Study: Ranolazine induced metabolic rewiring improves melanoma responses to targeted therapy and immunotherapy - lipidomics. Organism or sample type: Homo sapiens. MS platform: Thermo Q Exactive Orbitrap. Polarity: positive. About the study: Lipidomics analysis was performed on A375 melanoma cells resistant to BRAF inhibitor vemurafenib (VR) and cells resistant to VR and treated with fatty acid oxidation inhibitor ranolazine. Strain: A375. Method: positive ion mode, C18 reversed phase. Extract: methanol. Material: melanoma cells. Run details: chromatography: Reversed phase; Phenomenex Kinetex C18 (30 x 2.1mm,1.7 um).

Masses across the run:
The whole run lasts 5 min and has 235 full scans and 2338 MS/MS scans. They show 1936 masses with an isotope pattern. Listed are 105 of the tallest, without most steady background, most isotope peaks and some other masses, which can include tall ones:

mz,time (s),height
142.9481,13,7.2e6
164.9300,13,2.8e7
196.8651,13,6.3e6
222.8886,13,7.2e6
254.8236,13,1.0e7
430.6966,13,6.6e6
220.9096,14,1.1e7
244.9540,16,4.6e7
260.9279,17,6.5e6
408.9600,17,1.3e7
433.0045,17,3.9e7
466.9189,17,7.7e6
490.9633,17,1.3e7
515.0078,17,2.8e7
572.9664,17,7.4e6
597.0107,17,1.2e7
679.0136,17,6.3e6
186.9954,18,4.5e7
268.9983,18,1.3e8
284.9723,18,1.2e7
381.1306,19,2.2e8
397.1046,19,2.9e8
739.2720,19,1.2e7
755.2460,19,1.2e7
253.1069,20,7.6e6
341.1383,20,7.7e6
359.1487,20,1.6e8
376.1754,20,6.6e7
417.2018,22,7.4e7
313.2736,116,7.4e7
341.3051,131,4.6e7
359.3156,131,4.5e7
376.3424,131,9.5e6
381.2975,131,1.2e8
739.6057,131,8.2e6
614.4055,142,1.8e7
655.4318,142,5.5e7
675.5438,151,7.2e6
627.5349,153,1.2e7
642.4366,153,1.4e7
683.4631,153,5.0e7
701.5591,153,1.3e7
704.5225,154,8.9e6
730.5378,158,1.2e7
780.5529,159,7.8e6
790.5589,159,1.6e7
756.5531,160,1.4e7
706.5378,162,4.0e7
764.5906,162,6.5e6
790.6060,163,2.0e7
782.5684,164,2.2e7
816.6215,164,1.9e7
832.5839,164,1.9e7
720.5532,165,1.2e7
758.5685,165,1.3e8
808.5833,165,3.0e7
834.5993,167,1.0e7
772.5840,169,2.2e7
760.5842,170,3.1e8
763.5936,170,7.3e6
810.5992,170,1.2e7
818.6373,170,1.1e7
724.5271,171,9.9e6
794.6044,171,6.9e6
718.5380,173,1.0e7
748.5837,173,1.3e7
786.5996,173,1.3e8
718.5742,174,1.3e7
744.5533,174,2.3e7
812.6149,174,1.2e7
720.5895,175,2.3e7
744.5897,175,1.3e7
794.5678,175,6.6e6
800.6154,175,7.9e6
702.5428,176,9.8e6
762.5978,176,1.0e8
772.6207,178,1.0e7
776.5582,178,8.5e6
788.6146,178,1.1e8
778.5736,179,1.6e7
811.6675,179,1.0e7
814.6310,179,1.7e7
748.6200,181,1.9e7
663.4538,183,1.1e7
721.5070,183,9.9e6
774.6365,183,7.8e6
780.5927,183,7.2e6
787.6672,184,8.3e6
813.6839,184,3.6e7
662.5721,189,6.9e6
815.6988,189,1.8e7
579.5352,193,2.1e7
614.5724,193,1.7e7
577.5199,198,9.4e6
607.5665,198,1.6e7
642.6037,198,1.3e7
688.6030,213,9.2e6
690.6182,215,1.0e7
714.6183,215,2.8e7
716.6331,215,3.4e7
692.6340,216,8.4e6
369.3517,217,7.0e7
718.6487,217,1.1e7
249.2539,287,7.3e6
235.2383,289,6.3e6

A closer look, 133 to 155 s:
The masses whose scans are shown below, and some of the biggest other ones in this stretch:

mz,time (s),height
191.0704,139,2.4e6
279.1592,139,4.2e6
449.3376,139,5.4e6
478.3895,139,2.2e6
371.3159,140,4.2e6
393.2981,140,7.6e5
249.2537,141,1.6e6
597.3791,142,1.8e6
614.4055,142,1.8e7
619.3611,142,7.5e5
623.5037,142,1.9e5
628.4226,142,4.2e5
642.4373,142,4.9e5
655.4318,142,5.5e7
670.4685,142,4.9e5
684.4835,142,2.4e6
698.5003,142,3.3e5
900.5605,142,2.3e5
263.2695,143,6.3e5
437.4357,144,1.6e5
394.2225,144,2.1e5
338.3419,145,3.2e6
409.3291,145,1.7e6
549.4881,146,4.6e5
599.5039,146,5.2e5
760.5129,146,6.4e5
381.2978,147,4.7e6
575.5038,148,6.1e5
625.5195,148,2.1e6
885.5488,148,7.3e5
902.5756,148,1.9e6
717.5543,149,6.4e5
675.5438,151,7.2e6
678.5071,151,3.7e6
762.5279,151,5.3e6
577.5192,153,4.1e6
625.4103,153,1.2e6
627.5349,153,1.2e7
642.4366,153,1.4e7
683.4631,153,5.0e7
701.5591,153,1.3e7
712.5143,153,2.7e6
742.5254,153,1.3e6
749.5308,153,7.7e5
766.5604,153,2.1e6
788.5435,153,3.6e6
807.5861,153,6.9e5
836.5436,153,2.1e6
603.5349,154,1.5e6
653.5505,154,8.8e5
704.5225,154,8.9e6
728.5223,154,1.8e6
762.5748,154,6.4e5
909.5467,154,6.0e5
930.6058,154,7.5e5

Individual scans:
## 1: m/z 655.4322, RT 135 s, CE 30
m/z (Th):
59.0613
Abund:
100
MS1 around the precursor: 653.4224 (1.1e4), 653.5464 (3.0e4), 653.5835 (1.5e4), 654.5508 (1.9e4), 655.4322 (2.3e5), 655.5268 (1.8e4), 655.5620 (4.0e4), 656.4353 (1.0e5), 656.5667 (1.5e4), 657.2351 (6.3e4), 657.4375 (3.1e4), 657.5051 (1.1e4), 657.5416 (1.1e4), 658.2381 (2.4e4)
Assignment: Tentative composition C34H65NaO8P+. Another ion of the same compound would help confirm this. Some main peaks are unassigned, so the spectrum may be mixed.

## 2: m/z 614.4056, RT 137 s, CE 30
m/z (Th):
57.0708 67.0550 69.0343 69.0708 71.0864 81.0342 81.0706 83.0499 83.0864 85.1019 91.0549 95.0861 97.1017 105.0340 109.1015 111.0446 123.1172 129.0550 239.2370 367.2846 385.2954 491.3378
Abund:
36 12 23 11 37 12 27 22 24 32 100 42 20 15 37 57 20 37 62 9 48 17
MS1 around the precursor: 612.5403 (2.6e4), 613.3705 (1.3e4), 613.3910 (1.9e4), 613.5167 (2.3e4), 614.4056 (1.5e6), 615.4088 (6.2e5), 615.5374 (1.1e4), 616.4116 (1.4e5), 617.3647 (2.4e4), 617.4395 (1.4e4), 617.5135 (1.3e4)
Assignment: Ion C36H56NO7+, likely [M+NH4]+ of C36H52O7; structure open. This scan alone may not settle the call.
Candidates for C36H52O7 [M+NH4]+, with the chance of each:
- CCCCCCCCCCCCCCCC(=O)OCC(O)C1OC(c2ccccc2)OC2COC(c3ccccc3)OC21, p=0.10
- CCCCCCCCCCCCCCCC(=O)OC1COC(c2ccccc2)OC1C1OC(c2ccccc2)OCC1O (in silico), p=0.03
- not listed, p=0.87

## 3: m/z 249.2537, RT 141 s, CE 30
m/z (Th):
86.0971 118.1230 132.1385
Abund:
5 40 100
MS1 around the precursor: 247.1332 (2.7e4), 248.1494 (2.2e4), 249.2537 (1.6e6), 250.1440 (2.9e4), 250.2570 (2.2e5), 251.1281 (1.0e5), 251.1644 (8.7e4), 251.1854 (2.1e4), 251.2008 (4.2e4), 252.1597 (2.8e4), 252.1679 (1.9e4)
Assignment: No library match. No confident formula. Small ions: 132.1385 C7H18NO+, 118.1230 C6H16NO+.

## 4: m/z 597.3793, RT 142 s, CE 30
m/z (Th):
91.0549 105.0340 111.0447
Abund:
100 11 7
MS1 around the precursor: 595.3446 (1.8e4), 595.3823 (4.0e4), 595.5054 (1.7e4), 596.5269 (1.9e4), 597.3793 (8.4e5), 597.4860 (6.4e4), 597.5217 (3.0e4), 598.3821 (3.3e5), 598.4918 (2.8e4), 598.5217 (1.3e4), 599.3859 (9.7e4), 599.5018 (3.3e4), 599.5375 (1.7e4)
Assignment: Elutes with scan 2, and the two masses fit one molecule, C36H52O7, as [M+NH4]+ there and [M+H]+ here. So this ion is probably C36H53O7+.

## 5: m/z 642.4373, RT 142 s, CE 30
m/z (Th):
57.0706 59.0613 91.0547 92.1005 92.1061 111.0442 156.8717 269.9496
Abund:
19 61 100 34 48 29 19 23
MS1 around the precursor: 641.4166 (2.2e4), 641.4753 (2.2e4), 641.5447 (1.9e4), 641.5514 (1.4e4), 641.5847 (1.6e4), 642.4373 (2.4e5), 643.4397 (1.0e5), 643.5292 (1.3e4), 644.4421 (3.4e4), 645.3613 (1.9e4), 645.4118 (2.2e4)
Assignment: Ion formula C38H60NO7+; adduct and structure open. This scan alone may not settle the call. Some main peaks are unassigned, so the spectrum may be mixed.

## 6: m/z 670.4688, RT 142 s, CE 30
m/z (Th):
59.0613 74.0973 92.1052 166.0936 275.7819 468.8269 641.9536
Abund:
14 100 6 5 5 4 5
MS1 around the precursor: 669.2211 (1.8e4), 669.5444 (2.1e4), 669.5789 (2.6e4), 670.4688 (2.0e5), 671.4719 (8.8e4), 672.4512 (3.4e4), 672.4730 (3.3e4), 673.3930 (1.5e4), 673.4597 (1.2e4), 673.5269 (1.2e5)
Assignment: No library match. No confident formula. Small ions: 74.0973 C4H12N+, 59.0613 C2H7N2+.

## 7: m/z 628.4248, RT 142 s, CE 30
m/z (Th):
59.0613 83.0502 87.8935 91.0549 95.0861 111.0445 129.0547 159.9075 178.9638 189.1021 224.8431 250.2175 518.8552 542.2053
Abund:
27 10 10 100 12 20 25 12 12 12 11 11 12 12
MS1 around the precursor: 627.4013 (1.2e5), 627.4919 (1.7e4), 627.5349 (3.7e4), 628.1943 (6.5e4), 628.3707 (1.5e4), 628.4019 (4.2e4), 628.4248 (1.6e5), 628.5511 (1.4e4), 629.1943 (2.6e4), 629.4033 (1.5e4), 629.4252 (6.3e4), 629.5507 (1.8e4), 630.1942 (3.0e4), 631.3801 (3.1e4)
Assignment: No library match. No confident formula. Small ions: 111.0445 C6H7O2+, 95.0861 C7H11+, 91.0549 C7H7+, 83.0502 C5H7O+, 59.0613 C2H7N2+.

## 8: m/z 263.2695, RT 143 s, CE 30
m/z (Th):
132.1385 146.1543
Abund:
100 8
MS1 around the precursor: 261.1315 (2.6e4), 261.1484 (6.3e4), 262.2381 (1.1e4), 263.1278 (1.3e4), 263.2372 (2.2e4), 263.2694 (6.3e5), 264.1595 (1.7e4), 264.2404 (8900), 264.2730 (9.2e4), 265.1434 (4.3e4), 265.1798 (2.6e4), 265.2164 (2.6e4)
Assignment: Tentative composition C14H35N2O2+. This scan alone may not settle the call.

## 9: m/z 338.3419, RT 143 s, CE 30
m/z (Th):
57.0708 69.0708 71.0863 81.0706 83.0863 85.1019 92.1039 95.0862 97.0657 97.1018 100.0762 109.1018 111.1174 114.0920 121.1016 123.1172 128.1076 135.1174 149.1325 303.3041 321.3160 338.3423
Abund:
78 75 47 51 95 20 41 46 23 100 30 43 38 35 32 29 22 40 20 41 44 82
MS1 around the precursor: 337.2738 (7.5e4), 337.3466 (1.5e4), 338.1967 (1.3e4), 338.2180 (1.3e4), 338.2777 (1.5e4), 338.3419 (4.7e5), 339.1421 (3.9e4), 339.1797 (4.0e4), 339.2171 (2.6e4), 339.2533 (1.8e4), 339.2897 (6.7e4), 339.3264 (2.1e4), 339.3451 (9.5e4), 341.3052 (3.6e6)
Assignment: Lipid FA 22:1 amide (C22H43NO, [M+H]+), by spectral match.

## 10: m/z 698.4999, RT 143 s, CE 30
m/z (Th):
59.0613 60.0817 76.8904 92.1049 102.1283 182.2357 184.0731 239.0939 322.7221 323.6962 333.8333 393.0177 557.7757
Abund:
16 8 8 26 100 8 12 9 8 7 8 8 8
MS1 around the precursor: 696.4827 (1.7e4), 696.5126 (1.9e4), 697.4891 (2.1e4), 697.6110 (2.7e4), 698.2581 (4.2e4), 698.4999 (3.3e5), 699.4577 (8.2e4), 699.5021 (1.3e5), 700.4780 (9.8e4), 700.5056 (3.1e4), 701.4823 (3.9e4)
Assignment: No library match. No confident formula. Small ions: 102.1283 C6H16N+, 60.0817 C3H10N+, 59.0613 C2H7N2+.

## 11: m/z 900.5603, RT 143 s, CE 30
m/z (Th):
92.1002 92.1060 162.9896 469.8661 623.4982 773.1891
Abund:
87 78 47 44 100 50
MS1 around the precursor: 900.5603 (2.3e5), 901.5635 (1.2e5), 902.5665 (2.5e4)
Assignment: A weak lead: PI 38:6, C47H79O13P, [M+NH4]+. Some main peaks are unassigned, so the spectrum may be mixed.

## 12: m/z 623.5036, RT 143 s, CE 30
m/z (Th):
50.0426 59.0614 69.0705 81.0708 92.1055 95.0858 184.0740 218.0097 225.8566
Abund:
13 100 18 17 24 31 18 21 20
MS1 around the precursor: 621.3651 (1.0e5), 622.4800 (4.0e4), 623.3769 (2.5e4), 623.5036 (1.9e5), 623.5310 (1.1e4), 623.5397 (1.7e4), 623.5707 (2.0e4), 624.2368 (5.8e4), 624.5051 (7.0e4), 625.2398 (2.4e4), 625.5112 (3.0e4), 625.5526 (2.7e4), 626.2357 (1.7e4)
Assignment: Tentative composition C39H68NaO4+. Another ion of the same compound would help confirm this. Some main peaks are unassigned, so the spectrum may be mixed.

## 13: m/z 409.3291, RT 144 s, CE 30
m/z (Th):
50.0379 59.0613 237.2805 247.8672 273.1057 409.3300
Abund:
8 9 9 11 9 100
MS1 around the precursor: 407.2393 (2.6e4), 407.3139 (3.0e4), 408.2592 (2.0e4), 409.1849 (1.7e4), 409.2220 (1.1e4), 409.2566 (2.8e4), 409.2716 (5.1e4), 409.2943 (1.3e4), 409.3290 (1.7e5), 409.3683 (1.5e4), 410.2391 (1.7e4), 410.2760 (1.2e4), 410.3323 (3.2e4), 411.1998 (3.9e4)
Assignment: Ion formula C23H46NaO4+; adduct and structure open. Another ion of the same compound would help confirm this.

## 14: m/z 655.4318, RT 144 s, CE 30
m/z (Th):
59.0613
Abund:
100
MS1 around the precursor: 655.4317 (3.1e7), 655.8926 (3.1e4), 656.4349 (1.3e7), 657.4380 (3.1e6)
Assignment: Tentative composition C38H59N2O7+. Another ion of the same compound would help confirm this.

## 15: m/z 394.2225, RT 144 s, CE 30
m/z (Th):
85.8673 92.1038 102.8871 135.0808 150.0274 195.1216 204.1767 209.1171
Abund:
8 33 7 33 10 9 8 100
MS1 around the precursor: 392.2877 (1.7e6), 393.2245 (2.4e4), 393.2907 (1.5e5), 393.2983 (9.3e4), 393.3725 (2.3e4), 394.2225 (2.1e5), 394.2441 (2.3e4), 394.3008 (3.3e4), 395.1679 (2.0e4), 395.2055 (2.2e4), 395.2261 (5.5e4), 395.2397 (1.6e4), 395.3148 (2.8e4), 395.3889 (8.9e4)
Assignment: Ion formula C21H32NO6+; adduct and structure open. This scan alone may not settle the call.

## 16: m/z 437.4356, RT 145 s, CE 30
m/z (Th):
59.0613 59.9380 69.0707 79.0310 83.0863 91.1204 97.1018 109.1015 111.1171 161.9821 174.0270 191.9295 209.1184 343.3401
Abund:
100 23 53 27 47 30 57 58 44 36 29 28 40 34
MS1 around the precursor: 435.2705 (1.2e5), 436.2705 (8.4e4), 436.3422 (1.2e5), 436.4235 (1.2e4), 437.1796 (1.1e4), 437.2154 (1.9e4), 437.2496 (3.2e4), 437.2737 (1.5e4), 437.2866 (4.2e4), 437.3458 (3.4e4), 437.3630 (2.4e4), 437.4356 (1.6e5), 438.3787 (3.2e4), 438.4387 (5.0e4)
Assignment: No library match. No confident formula. Small ions: 109.1015 C8H13+, 97.1018 C7H13+, 83.0863 C6H11+, 69.0707 C5H9+, 59.0613 C2H7N2+. The spectrum may be mixed.

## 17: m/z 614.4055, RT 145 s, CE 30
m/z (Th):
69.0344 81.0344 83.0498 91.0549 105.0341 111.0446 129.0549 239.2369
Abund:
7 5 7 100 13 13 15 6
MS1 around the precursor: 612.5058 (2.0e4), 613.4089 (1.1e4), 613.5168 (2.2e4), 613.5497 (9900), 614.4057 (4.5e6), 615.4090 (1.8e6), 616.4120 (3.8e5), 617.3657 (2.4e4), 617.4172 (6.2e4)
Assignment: Ion C36H56NO7+, likely [M+NH4]+ of C36H52O7; structure open.

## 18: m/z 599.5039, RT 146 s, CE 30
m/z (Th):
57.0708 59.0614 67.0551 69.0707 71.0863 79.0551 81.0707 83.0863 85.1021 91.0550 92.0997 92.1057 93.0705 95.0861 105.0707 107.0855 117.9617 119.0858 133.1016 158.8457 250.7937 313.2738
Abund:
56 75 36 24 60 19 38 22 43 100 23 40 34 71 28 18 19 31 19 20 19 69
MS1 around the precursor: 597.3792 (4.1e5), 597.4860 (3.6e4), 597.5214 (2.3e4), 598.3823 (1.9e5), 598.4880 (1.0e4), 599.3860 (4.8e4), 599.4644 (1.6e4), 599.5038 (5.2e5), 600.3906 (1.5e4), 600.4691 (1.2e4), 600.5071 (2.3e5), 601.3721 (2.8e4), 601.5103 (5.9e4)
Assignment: Tentative composition C39H67O4+.

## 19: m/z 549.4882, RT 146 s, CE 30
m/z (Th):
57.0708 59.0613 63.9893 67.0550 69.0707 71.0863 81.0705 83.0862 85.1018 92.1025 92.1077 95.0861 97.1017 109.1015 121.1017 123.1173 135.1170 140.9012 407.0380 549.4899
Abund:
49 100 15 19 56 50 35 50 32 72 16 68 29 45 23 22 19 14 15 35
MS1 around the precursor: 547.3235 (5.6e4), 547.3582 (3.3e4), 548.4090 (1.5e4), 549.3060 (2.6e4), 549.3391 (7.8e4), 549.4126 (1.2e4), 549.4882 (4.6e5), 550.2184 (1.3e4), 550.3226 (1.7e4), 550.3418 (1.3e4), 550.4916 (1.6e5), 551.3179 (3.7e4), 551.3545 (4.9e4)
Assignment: Tentative composition C35H65O4+. The call may need more than this one scan.

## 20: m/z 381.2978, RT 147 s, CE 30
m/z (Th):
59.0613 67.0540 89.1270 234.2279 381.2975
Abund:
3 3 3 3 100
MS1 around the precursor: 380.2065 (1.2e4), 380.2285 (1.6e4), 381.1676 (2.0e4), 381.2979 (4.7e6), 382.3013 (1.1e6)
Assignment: Ion formula C21H42NaO4+; adduct and structure open. Another ion of the same compound would help confirm this.

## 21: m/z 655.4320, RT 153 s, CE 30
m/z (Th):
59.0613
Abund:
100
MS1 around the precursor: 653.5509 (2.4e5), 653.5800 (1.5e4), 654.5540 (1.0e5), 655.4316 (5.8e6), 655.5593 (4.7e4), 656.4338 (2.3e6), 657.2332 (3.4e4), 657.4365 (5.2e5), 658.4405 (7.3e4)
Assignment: Tentative composition C38H59N2O7+. Another ion of the same compound would help confirm this.

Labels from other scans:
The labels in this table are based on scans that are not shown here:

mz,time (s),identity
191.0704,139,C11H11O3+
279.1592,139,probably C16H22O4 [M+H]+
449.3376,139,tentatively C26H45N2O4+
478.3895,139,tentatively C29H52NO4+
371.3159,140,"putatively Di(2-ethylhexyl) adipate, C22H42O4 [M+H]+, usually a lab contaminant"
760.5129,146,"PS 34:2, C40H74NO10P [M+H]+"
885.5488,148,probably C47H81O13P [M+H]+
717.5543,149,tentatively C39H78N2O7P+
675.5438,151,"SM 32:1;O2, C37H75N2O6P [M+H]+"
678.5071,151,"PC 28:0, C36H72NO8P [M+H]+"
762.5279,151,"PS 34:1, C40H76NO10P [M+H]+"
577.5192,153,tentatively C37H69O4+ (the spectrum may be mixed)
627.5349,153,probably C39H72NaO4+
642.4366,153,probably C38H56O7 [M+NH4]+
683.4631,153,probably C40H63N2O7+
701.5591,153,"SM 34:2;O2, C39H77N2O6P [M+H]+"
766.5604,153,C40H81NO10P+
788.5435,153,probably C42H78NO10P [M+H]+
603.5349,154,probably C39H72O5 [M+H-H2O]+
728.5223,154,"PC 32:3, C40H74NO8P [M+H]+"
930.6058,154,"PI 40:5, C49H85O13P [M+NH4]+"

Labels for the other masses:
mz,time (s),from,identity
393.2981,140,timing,"probably [M+Na]+ of the molecule that gives 371.3159 (putatively Di(2-ethylhexyl) adipate), usually a lab contaminant"
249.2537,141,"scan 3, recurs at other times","unlabelled (perhaps background, or a peak's tail)"
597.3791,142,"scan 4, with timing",probably [M+H]+ of the molecule that gives 614.4055 (C36H52O7)
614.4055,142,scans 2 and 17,probably C36H52O7 [M+NH4]+
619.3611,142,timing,probably [M+Na]+ of the molecule that gives 614.4055 (C36H52O7)
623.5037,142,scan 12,tentatively C39H68NaO4+ (the spectrum may be mixed)
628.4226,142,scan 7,unlabelled
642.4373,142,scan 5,probably C38H60NO7+ (the spectrum may be mixed)
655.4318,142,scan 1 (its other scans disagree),tentatively C34H65NaO8P+ (the spectrum may be mixed)
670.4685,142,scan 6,unlabelled
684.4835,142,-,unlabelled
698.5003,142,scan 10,unlabelled
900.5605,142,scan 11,"tentatively PI 38:6, C47H79O13P [M+NH4]+ (the spectrum may be mixed)"
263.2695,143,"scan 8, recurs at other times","tentatively C14H35N2O2+ (perhaps background, or a peak's tail)"
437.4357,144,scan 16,unlabelled
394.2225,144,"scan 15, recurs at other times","probably C21H32NO6+ (perhaps background, or a peak's tail)"
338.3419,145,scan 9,"putatively FA 22:1 amide, C22H43NO [M+H]+, usually a lab contaminant"
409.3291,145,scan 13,probably C23H46NaO4+
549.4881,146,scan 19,tentatively C35H65O4+
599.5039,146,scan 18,tentatively C39H67O4+
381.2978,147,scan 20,probably C21H42NaO4+
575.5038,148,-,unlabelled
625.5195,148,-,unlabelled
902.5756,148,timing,probably [M+NH4]+ of the molecule that gives 885.5488 (C47H81O13P)
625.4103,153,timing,probably [M+H]+ of the molecule that gives 642.4366 (C38H56O7)
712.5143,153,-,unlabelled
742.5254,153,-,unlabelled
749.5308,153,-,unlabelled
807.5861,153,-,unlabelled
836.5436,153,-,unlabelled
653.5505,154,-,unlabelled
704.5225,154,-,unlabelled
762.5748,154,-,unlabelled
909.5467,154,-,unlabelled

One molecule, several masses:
- At 140 s, 2 masses probably come from one molecule, putatively Di(2-ethylhexyl) adipate (C22H42O4), usually a lab contaminant: 371.3159 [M+H]+ and 393.2981 [M+Na]+.
- At 142 s, 3 masses probably come from one molecule, C36H52O7: 614.4055 [M+NH4]+, 597.3791 [M+H]+ and 619.3611 [M+Na]+.
- At 148 s, 2 masses probably come from one molecule, C47H81O13P: 885.5488 [M+H]+ and 902.5756 [M+NH4]+.
- At 153 s, 2 masses probably come from one molecule, C38H56O7: 642.4366 [M+NH4]+ and 625.4103 [M+H]+.